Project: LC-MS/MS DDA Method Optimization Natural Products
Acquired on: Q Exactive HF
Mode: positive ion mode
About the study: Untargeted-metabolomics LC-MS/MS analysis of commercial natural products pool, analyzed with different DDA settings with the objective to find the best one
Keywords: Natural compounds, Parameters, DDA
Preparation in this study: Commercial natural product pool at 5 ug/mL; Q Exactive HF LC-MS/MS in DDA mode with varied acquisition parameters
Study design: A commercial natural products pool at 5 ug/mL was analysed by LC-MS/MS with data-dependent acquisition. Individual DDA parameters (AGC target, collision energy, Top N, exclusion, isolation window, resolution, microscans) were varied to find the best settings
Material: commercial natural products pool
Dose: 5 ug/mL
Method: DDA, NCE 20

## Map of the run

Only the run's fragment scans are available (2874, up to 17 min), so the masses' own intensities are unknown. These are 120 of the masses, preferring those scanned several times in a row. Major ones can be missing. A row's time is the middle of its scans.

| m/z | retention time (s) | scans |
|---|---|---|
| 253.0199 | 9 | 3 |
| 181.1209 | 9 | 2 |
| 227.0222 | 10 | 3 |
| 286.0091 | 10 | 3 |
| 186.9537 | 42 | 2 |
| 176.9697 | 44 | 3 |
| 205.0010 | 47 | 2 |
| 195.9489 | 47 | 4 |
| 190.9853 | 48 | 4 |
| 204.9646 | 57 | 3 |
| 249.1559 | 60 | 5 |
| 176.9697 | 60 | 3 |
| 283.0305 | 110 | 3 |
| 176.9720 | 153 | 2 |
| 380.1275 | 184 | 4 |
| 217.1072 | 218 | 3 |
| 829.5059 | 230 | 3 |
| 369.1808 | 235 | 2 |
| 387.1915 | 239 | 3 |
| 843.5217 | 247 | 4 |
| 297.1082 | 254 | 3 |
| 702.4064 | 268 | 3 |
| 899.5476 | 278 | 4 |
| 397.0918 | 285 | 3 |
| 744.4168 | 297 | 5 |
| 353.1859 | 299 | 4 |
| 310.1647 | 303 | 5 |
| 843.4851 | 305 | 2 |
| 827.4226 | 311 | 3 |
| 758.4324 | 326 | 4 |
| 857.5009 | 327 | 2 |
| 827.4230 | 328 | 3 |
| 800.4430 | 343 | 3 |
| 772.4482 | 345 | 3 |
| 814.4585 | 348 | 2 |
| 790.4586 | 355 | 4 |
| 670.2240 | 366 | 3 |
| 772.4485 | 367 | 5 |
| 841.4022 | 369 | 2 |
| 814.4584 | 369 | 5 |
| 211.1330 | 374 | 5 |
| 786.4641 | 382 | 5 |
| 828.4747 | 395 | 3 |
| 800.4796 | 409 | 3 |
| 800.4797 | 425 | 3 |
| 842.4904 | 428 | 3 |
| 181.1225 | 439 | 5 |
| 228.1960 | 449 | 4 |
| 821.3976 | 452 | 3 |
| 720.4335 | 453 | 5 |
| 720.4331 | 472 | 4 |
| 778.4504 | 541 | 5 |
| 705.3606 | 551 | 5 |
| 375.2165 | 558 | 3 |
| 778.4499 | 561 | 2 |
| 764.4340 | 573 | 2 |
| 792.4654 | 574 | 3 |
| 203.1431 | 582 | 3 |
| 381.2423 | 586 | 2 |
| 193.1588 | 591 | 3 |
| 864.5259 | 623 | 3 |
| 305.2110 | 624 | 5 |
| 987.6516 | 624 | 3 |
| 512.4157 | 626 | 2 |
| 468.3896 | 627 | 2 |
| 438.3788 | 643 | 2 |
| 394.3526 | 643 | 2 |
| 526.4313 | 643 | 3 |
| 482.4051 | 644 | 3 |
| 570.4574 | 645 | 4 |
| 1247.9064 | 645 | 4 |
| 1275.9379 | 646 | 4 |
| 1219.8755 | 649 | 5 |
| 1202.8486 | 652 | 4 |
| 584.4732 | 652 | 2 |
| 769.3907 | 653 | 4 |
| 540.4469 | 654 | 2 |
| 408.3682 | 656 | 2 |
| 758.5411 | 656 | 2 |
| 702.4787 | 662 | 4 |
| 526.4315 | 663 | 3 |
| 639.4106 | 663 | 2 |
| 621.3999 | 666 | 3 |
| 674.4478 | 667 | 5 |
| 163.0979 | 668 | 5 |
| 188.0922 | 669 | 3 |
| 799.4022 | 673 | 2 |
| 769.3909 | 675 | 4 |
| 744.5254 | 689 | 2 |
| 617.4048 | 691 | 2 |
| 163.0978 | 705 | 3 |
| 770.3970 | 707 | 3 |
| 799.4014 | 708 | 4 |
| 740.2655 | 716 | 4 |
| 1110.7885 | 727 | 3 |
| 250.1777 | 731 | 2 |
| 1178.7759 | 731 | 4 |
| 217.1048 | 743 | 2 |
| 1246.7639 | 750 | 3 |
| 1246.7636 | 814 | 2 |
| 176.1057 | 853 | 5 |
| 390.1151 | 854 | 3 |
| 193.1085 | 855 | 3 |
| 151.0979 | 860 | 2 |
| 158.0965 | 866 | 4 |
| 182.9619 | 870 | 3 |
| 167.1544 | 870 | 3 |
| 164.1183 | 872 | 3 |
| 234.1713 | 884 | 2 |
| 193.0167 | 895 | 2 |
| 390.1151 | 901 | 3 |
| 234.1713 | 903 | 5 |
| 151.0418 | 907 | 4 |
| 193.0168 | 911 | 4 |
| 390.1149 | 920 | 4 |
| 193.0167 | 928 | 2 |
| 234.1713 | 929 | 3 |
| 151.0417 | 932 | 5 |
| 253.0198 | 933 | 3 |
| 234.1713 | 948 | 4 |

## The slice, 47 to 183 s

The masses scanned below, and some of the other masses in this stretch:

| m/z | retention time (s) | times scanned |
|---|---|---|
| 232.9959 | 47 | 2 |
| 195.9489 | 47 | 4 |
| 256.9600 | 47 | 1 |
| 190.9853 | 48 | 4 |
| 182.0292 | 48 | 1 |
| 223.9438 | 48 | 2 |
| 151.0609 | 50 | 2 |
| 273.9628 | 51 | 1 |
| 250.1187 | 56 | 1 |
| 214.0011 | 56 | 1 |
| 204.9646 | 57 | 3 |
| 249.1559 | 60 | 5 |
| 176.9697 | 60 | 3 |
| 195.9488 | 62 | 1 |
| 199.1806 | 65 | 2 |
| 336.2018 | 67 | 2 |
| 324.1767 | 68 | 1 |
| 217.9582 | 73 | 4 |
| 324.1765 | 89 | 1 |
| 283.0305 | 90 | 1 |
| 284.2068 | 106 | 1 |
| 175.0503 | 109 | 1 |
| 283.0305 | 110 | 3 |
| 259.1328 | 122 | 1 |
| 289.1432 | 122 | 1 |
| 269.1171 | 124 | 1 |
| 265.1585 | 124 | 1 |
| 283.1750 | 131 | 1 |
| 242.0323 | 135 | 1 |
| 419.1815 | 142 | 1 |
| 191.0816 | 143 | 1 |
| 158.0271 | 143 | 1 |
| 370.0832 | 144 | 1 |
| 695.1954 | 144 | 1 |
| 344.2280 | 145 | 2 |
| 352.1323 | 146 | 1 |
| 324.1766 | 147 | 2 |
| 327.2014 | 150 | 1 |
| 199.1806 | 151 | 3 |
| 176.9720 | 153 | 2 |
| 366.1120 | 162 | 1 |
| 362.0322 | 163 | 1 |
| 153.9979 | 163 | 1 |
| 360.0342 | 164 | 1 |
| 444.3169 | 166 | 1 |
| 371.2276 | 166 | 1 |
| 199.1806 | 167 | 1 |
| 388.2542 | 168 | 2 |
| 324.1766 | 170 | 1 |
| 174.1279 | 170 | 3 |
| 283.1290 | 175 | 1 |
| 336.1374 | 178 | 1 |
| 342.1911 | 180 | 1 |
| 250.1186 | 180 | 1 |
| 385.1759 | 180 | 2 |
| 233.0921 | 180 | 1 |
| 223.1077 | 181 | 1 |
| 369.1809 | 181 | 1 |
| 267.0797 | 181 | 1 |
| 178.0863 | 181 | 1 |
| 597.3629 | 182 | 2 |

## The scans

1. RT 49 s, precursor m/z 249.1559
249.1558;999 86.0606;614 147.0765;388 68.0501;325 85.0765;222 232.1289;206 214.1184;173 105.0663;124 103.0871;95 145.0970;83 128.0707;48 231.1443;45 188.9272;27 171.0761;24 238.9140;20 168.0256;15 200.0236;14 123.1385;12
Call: Best structure, with high confidence: Negamycin, CN(CC(=O)O)NC(=O)CC(N)CC(O)CN (C9H20N4O4, [M+H]+).
Annotated peaks:
  m/z 68.0501 C4H6N+
  m/z 85.0765 C4H9N2+
  m/z 86.0606 C4H8NO+
  m/z 103.0871 C4H11N2O+ (*C(N)CC(O)CN)
  m/z 105.0663 C3H9N2O2+
  m/z 128.0707 C6H10NO2+
  m/z 145.0970 C6H13N2O2+ (*C(=O)CC(N)CC(O)CN)
  m/z 147.0765 C5H11N2O3+ (*CC(=O)NN(C)CC(=O)O)
  m/z 214.1184 C9H16N3O3+ (H2O + NH3 lost)
  m/z 232.1289 C9H18N3O4+ (NH3 lost)
  m/z 249.1558 C9H21N4O4+ (precursor)
Candidates for C9H20N4O4 [M+H]+, with the chance of each:
  Negamycin, CN(CC(=O)O)NC(=O)CC(N)CC(O)CN, p=0.92
  not listed, p=0.08

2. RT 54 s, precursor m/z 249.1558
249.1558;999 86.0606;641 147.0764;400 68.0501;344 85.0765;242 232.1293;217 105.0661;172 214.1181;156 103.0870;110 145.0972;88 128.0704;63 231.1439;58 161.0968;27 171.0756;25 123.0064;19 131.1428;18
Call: Best structure, with high confidence: Negamycin, CN(CC(=O)O)NC(=O)CC(N)CC(O)CN (C9H20N4O4, [M+H]+).
Annotated peaks:
  m/z 68.0501 C4H6N+
  m/z 85.0765 C4H9N2+
  m/z 86.0606 C4H8NO+
  m/z 103.0870 C4H11N2O+ (*C(N)CC(O)CN)
  m/z 105.0661 C3H9N2O2+
  m/z 128.0704 C6H10NO2+
  m/z 145.0972 C6H13N2O2+ (*C(=O)CC(N)CC(O)CN)
  m/z 147.0764 C5H11N2O3+ (*CC(=O)NN(C)CC(=O)O)
  m/z 214.1181 C9H16N3O3+ (H2O + NH3 lost)
  m/z 232.1293 C9H18N3O4+ (NH3 lost)
  m/z 249.1558 C9H21N4O4+ (precursor)
Candidates for C9H20N4O4 [M+H]+, with the chance of each:
  Negamycin, CN(CC(=O)O)NC(=O)CC(N)CC(O)CN, p=0.93
  not listed, p=0.07

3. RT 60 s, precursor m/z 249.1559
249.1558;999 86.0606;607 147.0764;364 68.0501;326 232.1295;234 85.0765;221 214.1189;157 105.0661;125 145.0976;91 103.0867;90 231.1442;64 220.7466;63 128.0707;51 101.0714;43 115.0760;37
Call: Best structure, with high confidence: Negamycin, CN(CC(=O)O)NC(=O)CC(N)CC(O)CN (C9H20N4O4, [M+H]+).
Annotated peaks:
  m/z 68.0501 C4H6N+
  m/z 85.0765 C4H9N2+
  m/z 86.0606 C4H8NO+
  m/z 101.0714 C4H9N2O+
  m/z 103.0867 C4H11N2O+ (*C(N)CC(O)CN)
  m/z 105.0661 C3H9N2O2+
  m/z 115.0760 C6H11O2+
  m/z 128.0707 C6H10NO2+
  m/z 145.0976 C6H13N2O2+ (*C(=O)CC(N)CC(O)CN)
  m/z 147.0764 C5H11N2O3+ (*CC(=O)NN(C)CC(=O)O)
  m/z 214.1189 C9H16N3O3+ (H2O + NH3 lost)
  m/z 232.1295 C9H18N3O4+ (NH3 lost)
  m/z 249.1558 C9H21N4O4+ (precursor)
Candidates for C9H20N4O4 [M+H]+, with the chance of each:
  Negamycin, CN(CC(=O)O)NC(=O)CC(N)CC(O)CN, p=0.93
  not listed, p=0.07

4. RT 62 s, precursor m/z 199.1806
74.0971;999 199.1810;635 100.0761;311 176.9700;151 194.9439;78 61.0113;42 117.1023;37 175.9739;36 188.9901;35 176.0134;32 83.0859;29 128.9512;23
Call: C11H23N2O+; most likely C11H22N2O as [M+H]+. No structure assigned. Class: Organic carbonic acids and derivatives.
Annotated peaks:
  m/z 74.0971 C4H12N+
  m/z 100.0761 C5H10NO+ (C6H13N lost)
  m/z 199.1810 C11H23N2O+ (precursor)
Candidates for C11H22N2O [M+H]+, with the chance of each:
  3-cyclohexyl-1,1-diethylurea, CCN(CC)C(=O)NC1CCCCC1, p=0.20
  not listed, p=0.80

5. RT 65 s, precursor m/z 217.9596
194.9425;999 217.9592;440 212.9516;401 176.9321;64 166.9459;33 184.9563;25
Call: Reads as inorganic or metal-containing ion.

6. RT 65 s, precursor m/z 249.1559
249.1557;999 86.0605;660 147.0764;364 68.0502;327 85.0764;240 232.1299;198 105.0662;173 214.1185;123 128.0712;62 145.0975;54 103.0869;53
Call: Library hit: Negamycin; C9H20N4O4; [M+H]+; CN(CC(=O)O)NC(=O)CC(N)CC(O)CN.
Annotated peaks:
  m/z 68.0502 C4H6N+
  m/z 85.0764 C4H9N2+
  m/z 86.0605 C4H8NO+
  m/z 103.0869 C4H11N2O+ (*C(N)CC(O)CN)
  m/z 105.0662 C3H9N2O2+
  m/z 128.0712 C6H10NO2+
  m/z 145.0975 C6H13N2O2+ (*C(=O)CC(N)CC(O)CN)
  m/z 147.0764 C5H11N2O3+ (*CC(=O)NN(C)CC(=O)O)
  m/z 214.1185 C9H16N3O3+ (H2O + NH3 lost)
  m/z 232.1299 C9H18N3O4+ (NH3 lost)
  m/z 249.1557 C9H21N4O4+ (precursor)

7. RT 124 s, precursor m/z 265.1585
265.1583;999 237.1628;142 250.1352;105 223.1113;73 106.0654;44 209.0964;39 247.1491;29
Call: C19H21O+; most likely C19H20O as [M+H]+. No structure assigned.
Annotated peaks:
  m/z 209.0964 C15H13O+ (C4H8 lost)
  m/z 223.1113 C16H15O+ (C3H6 lost)
  m/z 247.1491 C19H19+ (H2O lost)
  m/z 250.1352 C18H18O+•
  m/z 265.1583 C19H21O+ (precursor)
Candidates for C19H22O2 [M+H-H2O]+, with the chance of each:
  Miltirone, CC(C)C1=Cc2ccc3c(c2C(=O)C1=O)CCCC3(C)C, p=0.18
  not listed, p=0.82

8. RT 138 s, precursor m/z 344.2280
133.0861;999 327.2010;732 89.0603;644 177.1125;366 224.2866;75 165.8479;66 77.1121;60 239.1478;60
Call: Best structure, with high confidence: heptaethylene glycol, OCCOCCOCCOCCOCCOCCOCCO (C14H30O8, [M+NH4]+).
Annotated peaks:
  m/z 89.0603 C4H9O2+ (*CCOCCO)
  m/z 133.0861 C6H13O3+ (*CCOCCOCCO)
  m/z 177.1125 C8H17O4+ (*CCOCCOCCOCCO)
  m/z 327.2010 C14H31O8+ (NH3 lost)
Candidates for C14H30O8 [M+NH4]+, with the chance of each:
  heptaethylene glycol, OCCOCCOCCOCCOCCOCCOCCO, p=0.94
  not listed, p=0.06

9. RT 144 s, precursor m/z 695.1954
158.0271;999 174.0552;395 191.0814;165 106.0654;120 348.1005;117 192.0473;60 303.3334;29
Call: The ion is C32H35N6O8S2+. Class: Lactams.
Annotated peaks:
  m/z 106.0654 C7H8N+
  m/z 158.0271 C6H8NO2S+
  m/z 174.0552 C10H8NO2+
  m/z 191.0814 C10H11N2O2+
  m/z 192.0473 C10H10NOS+
  m/z 348.1005 C8H22N5O6S2+

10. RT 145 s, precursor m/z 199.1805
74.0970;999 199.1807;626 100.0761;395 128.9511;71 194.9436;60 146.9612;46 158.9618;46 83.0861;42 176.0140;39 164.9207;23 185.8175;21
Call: C11H23N2O+; most likely C11H22N2O as [M+H]+. No structure assigned. Class: Organic carbonic acids and derivatives.
Annotated peaks:
  m/z 74.0970 C4H12N+
  m/z 83.0861 C6H11+
  m/z 100.0761 C5H10NO+ (C6H13N lost)
  m/z 199.1807 C11H23N2O+ (precursor)
Candidates for C11H22N2O [M+H]+, with the chance of each:
  3-cyclohexyl-1,1-diethylurea, CCN(CC)C(=O)NC1CCCCC1, p=0.15
  not listed, p=0.85

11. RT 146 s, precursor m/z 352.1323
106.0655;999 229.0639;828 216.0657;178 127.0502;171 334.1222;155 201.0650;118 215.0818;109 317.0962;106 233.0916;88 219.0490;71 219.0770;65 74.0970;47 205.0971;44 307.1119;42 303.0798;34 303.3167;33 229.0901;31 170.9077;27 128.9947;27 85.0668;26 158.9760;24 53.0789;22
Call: Formula only (level 4): C16H21N3O4S, [M+H]+.
Annotated peaks:
  m/z 74.0970 C4H12N+
  m/z 106.0655 C7H8N+
  m/z 127.0502 C5H7N2O2+
  m/z 201.0650 C11H9N2O2+
  m/z 205.0971 C11H13N2O2+
  m/z 215.0818 C12H11N2O2+
  m/z 216.0657 C12H10NO3+
  m/z 219.0770 C11H11N2O3+
  m/z 229.0639 C9H13N2O3S+
  m/z 233.0916 C12H13N2O3+
  m/z 307.1119 C15H19N2O3S+ (CH3NO lost)
  m/z 317.0962 C16H17N2O3S+ (H2O + NH3 lost)
  m/z 334.1222 C16H20N3O3S+ (H2O lost)

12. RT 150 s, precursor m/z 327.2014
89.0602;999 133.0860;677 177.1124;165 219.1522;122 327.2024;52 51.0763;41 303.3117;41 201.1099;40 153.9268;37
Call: Comes out with scan 8, and the two masses fit one molecule, C14H30O8, as [M+NH4]+ there and [M+H]+ here. Best structure, with high confidence: heptaethylene glycol, OCCOCCOCCOCCOCCOCCOCCO (C14H30O8, [M+H]+).
Annotated peaks:
  m/z 89.0602 C4H9O2+ (*CCOCCO)
  m/z 133.0860 C6H13O3+ (*CCOCCOCCO)
  m/z 177.1124 C8H17O4+ (*CCOCCOCCOCCO)
  m/z 327.2024 C14H31O8+ (precursor)
Candidates for C14H30O8 [M+H]+, with the chance of each:
  heptaethylene glycol, OCCOCCOCCOCCOCCOCCOCCO, p=0.96
  not listed, p=0.04

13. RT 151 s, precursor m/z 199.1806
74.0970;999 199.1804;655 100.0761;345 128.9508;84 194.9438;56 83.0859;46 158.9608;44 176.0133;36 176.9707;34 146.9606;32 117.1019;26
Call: C11H23N2O+; most likely C11H22N2O as [M+H]+. No structure assigned. Class: Organic carbonic acids and derivatives.
Annotated peaks:
  m/z 74.0970 C4H12N+
  m/z 83.0859 C6H11+
  m/z 100.0761 C5H10NO+ (C6H13N lost)
  m/z 199.1804 C11H23N2O+ (precursor)
Candidates for C11H22N2O [M+H]+, with the chance of each:
  3-cyclohexyl-1,1-diethylurea, CCN(CC)C(=O)NC1CCCCC1, p=0.15
  not listed, p=0.85

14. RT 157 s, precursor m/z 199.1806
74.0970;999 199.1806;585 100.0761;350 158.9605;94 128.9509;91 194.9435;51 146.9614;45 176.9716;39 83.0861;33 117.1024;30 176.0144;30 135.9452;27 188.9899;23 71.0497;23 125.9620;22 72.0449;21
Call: C11H23N2O+; most likely C11H22N2O as [M+H]+. No structure assigned. Class: Organic carbonic acids and derivatives.
Annotated peaks:
  m/z 74.0970 C4H12N+
  m/z 100.0761 C5H10NO+ (C6H13N lost)
  m/z 199.1806 C11H23N2O+ (precursor)
Candidates for C11H22N2O [M+H]+, with the chance of each:
  3-cyclohexyl-1,1-diethylurea, CCN(CC)C(=O)NC1CCCCC1, p=0.15
  not listed, p=0.85

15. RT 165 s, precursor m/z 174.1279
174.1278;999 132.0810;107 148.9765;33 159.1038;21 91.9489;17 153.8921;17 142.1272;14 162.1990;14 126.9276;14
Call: C12H16N+; most likely C12H15N as [M+H]+. No structure assigned.
Annotated peaks:
  m/z 132.0810 C9H10N+ (C3H6 lost)
  m/z 159.1038 C11H13N+•
  m/z 174.1278 C12H16N+ (precursor)

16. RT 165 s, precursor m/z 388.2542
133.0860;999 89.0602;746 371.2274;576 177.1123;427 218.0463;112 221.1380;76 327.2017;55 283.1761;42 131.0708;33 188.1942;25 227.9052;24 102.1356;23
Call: Best structure, with high confidence: Octaethylene glycol, OCCOCCOCCOCCOCCOCCOCCOCCO (C16H34O9, [M+NH4]+). Class: Organooxygen compounds.
Annotated peaks:
  m/z 89.0602 C4H9O2+ (*CCOCCO)
  m/z 133.0860 C6H13O3+ (*CCOCCOCCO)
  m/z 177.1123 C8H17O4+ (*CCOCCOCCOCCO)
  m/z 283.1761 C12H27O7+ (*OCCOCCOCCOCCOCCOCCO)
  m/z 327.2017 C14H31O8+ (*OCCOCCOCCOCCOCCOCCOCCO)
  m/z 371.2274 C16H35O9+ (NH3 lost)
Candidates for C16H34O9 [M+NH4]+, with the chance of each:
  Octaethylene glycol, OCCOCCOCCOCCOCCOCCOCCOCCO, p=0.91
  not listed, p=0.09

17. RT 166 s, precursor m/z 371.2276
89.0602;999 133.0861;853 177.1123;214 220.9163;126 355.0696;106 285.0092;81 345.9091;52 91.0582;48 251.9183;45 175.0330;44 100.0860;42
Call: Elutes with scan 16, and the two masses fit one molecule, C16H34O9, as [M+NH4]+ there and [M+H]+ here. [M+H]+ of C16H34O9, probably Octaethylene glycol, OCCOCCOCCOCCOCCOCCOCCOCCO. Class: Organooxygen compounds.
Annotated peaks:
  m/z 89.0602 C4H9O2+ (*CCOCCO)
  m/z 133.0861 C6H13O3+ (*CCOCCOCCO)
  m/z 177.1123 C8H17O4+ (*CCOCCOCCOCCO)
Candidates for C16H34O9 [M+H]+, with the chance of each:
  Octaethylene glycol, OCCOCCOCCOCCOCCOCCOCCOCCO, p=0.89
  not listed, p=0.11

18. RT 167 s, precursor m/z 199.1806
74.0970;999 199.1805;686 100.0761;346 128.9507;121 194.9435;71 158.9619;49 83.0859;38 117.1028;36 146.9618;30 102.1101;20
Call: C11H23N2O+; most likely C11H22N2O as [M+H]+. No structure assigned. Class: Organic carbonic acids and derivatives.
Annotated peaks:
  m/z 74.0970 C4H12N+
  m/z 100.0761 C5H10NO+ (C6H13N lost)
  m/z 199.1805 C11H23N2O+ (precursor)
Candidates for C11H22N2O [M+H]+, with the chance of each:
  3-cyclohexyl-1,1-diethylurea, CCN(CC)C(=O)NC1CCCCC1, p=0.15
  not listed, p=0.85

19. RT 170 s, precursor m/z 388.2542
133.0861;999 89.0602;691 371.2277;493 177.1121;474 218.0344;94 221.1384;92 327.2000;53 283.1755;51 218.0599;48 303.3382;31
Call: Best structure, with high confidence: Octaethylene glycol, OCCOCCOCCOCCOCCOCCOCCOCCO (C16H34O9, [M+NH4]+). Class: Organooxygen compounds.
Annotated peaks:
  m/z 89.0602 C4H9O2+ (*CCOCCO)
  m/z 133.0861 C6H13O3+ (*CCOCCOCCO)
  m/z 177.1121 C8H17O4+ (*CCOCCOCCOCCO)
  m/z 283.1755 C12H27O7+ (*OCCOCCOCCOCCOCCOCCO)
  m/z 371.2277 C16H35O9+ (NH3 lost)
Candidates for C16H34O9 [M+NH4]+, with the chance of each:
  Octaethylene glycol, OCCOCCOCCOCCOCCOCCOCCOCCO, p=0.91
  not listed, p=0.09

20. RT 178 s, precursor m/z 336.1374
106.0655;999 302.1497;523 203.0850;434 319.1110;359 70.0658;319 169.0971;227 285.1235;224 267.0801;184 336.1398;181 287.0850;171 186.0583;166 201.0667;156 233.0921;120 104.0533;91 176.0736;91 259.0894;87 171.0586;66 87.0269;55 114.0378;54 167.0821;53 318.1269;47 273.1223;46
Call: C16H22N3O3S+; most likely C16H21N3O3S as [M+H]+. No structure assigned.
Annotated peaks:
  m/z 70.0658 C4H8N+
  m/z 87.0269 C4H7S+
  m/z 104.0533 C4H10NS+
  m/z 106.0655 C7H8N+
  m/z 114.0378 C5H8NS+
  m/z 167.0821 C8H11N2O2+
  m/z 169.0971 C8H13N2O2+
  m/z 171.0586 C7H11N2OS+
  m/z 176.0736 C7H14NO2S+
  m/z 186.0583 C8H12NO2S+
  m/z 201.0667 C11H9N2O2+
  m/z 203.0850 C8H15N2O2S+
  m/z 233.0921 C12H13N2O3+
  m/z 259.0894 C14H15N2OS+ (C2H7NO2 lost)
  m/z 267.0801 C12H15N2O3S+ (C4H7N lost)
  m/z 285.1235 C16H17N2O3+
  m/z 287.0850 C15H15N2O2S+
  m/z 302.1497 C16H20N3O3+ (H2S lost)
  m/z 318.1269 C16H20N3O2S+ (H2O lost)
  m/z 319.1110 C16H19N2O3S+ (NH3 lost)
  m/z 336.1398 C16H22N3O3S+ (precursor)

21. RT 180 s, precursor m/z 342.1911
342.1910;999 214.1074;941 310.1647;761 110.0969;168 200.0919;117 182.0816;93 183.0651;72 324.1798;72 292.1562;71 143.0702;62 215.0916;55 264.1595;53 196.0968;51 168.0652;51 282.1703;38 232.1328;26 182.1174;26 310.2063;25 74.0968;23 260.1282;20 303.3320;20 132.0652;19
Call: The ion is C17H28NO6+.
Annotated peaks:
  m/z 110.0969 C7H12N+
  m/z 143.0702 C7H11O3+
  m/z 168.0652 C8H10NO3+
  m/z 182.0816 C9H12NO3+
  m/z 183.0651 C9H11O4+
  m/z 196.0968 C10H14NO3+
  m/z 200.0919 C9H14NO4+
  m/z 214.1074 C10H16NO4+
  m/z 215.0916 C10H15O5+
  m/z 264.1595 C15H22NO3+ (C2H6O3 lost)
  m/z 282.1703 C15H24NO4+ (C2H4O2 lost)
  m/z 310.1647 C16H24NO5+ (CH4O lost)
  m/z 324.1798 C17H26NO5+ (H2O lost)
  m/z 342.1910 C17H28NO6+ (precursor)

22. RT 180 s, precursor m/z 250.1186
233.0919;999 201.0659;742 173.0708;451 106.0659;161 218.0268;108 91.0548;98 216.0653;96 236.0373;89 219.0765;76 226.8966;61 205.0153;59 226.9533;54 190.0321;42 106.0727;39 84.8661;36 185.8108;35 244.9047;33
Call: The ion is C12H16N3O3+.
Annotated peaks:
  m/z 91.0548 C7H7+
  m/z 106.0659 C7H8N+
  m/z 173.0708 C10H9N2O+ (C2H7NO2 lost)
  m/z 201.0659 C11H9N2O2+
  m/z 219.0765 C11H11N2O3+ (CH5N lost)
  m/z 233.0919 C12H13N2O3+ (NH3 lost)

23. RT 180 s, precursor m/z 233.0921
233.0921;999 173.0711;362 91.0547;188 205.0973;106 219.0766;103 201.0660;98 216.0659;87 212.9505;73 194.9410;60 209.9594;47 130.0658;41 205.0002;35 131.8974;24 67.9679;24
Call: The ion is C12H13N2O3+.
Annotated peaks:
  m/z 91.0547 C7H7+
  m/z 130.0658 C9H8N+
  m/z 173.0711 C10H9N2O+ (C2H4O2 lost)
  m/z 201.0660 C11H9N2O2+ (CH4O lost)
  m/z 205.0973 C11H13N2O2+ (CO lost)
  m/z 216.0659 C12H10NO3+ (NH3 lost)
  m/z 219.0766 C11H11N2O3+ (CH2 lost)
  m/z 233.0921 C12H13N2O3+ (precursor)

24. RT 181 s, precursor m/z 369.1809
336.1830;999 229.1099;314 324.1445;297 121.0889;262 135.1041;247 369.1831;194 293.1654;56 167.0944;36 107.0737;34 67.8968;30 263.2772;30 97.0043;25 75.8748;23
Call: Tentative composition C21H25N2O4+.

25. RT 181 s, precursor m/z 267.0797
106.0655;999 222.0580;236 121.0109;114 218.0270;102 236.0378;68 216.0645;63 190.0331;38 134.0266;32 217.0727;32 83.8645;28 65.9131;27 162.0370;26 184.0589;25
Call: The ion is C12H15N2O3S+. Class: Carboxylic acids and derivatives.
Annotated peaks:
  m/z 106.0655 C7H8N+
  m/z 121.0109 C7H5S+
  m/z 218.0270 C11H8NO2S+
  m/z 222.0580 C11H12NO2S+ (CH3NO lost)
  m/z 236.0378 C11H10NO3S+ (CH5N lost)

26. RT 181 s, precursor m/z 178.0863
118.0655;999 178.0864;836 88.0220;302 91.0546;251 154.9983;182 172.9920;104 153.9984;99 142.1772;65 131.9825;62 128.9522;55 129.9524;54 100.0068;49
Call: The ion is C10H12NO2+. This scan alone may not settle the call.
Annotated peaks:
  m/z 91.0546 C7H7+ (C3H5NO2 lost)
  m/z 118.0655 C8H8N+ (C2H4O2 lost)
  m/z 178.0864 C10H12NO2+ (precursor)

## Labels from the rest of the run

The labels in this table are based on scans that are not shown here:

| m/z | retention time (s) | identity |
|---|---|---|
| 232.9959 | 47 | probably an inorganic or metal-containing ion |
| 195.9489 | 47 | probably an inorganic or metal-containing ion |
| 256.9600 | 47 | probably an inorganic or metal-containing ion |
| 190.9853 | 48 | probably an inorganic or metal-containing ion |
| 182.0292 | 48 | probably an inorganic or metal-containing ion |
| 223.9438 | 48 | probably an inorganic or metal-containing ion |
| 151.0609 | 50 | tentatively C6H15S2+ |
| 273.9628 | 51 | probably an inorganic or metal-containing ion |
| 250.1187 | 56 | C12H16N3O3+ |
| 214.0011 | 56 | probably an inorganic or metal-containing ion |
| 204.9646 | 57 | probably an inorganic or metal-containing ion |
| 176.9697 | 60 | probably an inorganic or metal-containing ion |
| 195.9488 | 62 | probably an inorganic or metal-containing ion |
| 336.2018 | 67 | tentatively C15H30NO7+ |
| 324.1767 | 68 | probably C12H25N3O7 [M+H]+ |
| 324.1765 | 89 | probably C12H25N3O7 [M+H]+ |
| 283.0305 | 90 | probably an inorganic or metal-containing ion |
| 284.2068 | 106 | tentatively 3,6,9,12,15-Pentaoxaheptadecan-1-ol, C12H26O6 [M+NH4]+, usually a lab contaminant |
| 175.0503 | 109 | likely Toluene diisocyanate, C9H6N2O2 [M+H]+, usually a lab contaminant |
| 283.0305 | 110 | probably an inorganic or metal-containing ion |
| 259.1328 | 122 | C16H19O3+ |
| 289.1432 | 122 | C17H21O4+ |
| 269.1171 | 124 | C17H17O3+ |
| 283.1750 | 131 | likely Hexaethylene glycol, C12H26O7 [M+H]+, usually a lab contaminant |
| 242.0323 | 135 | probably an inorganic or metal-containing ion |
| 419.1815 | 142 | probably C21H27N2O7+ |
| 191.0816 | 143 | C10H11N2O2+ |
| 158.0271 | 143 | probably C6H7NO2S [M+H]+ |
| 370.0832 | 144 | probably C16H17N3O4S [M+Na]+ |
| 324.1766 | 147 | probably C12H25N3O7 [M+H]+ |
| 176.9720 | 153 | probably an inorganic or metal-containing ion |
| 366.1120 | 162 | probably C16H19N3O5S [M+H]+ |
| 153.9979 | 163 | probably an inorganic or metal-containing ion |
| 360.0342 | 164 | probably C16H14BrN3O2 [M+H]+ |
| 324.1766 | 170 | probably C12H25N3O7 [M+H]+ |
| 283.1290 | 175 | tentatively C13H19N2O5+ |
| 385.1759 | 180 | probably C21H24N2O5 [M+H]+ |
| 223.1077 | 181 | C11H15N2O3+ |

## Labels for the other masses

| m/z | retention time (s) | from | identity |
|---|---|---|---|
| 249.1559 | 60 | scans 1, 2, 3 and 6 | Negamycin, C9H20N4O4 [M+H]+ |
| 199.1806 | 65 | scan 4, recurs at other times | probably C11H22N2O [M+H]+ (perhaps background, or a peak's tail) |
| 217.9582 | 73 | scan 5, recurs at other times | probably an inorganic or metal-containing ion (perhaps background, or a peak's tail) |
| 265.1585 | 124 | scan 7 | probably C19H20O [M+H]+ |
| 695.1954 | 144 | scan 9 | C32H35N6O8S2+ |
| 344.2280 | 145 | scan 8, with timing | probably [M+NH4]+ of the molecule that gives 327.2014 (heptaethylene glycol), usually a lab contaminant |
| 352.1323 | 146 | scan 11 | probably C16H21N3O4S [M+H]+ |
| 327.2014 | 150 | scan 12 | heptaethylene glycol, C14H30O8 [M+H]+, usually a lab contaminant |
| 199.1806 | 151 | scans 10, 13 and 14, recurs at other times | probably C11H22N2O [M+H]+ (perhaps background, or a peak's tail) |
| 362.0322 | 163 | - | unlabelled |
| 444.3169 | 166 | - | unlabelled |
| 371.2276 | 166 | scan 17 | likely Octaethylene glycol, C16H34O9 [M+H]+, usually a lab contaminant |
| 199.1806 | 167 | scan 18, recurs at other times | probably C11H22N2O [M+H]+ (perhaps background, or a peak's tail) |
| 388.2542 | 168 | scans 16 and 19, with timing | probably [M+NH4]+ of the molecule that gives 371.2276 (likely Octaethylene glycol), usually a lab contaminant |
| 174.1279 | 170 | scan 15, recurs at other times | probably C12H15N [M+H]+ (perhaps background, or a peak's tail) |
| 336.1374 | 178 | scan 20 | probably C16H21N3O3S [M+H]+ |
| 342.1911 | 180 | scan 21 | C17H28NO6+ |
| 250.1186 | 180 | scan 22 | C12H16N3O3+ |
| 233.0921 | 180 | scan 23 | C12H13N2O3+ |
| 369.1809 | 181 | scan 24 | tentatively C21H25N2O4+ |
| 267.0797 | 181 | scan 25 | C12H15N2O3S+ |
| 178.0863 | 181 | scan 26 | probably C10H12NO2+ |
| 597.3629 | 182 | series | probably a PEG-type polymer or detergent, in a series 44.026 Da apart in neutral mass |

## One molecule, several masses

- At 150 s, 2 masses probably come from one molecule, heptaethylene glycol (C14H30O8), usually a lab contaminant: 327.2014 [M+H]+ and 344.2280 [M+NH4]+.
- At 166 s, 2 masses probably come from one molecule, likely Octaethylene glycol (C16H34O9), usually a lab contaminant: 371.2276 [M+H]+ and 388.2542 [M+NH4]+.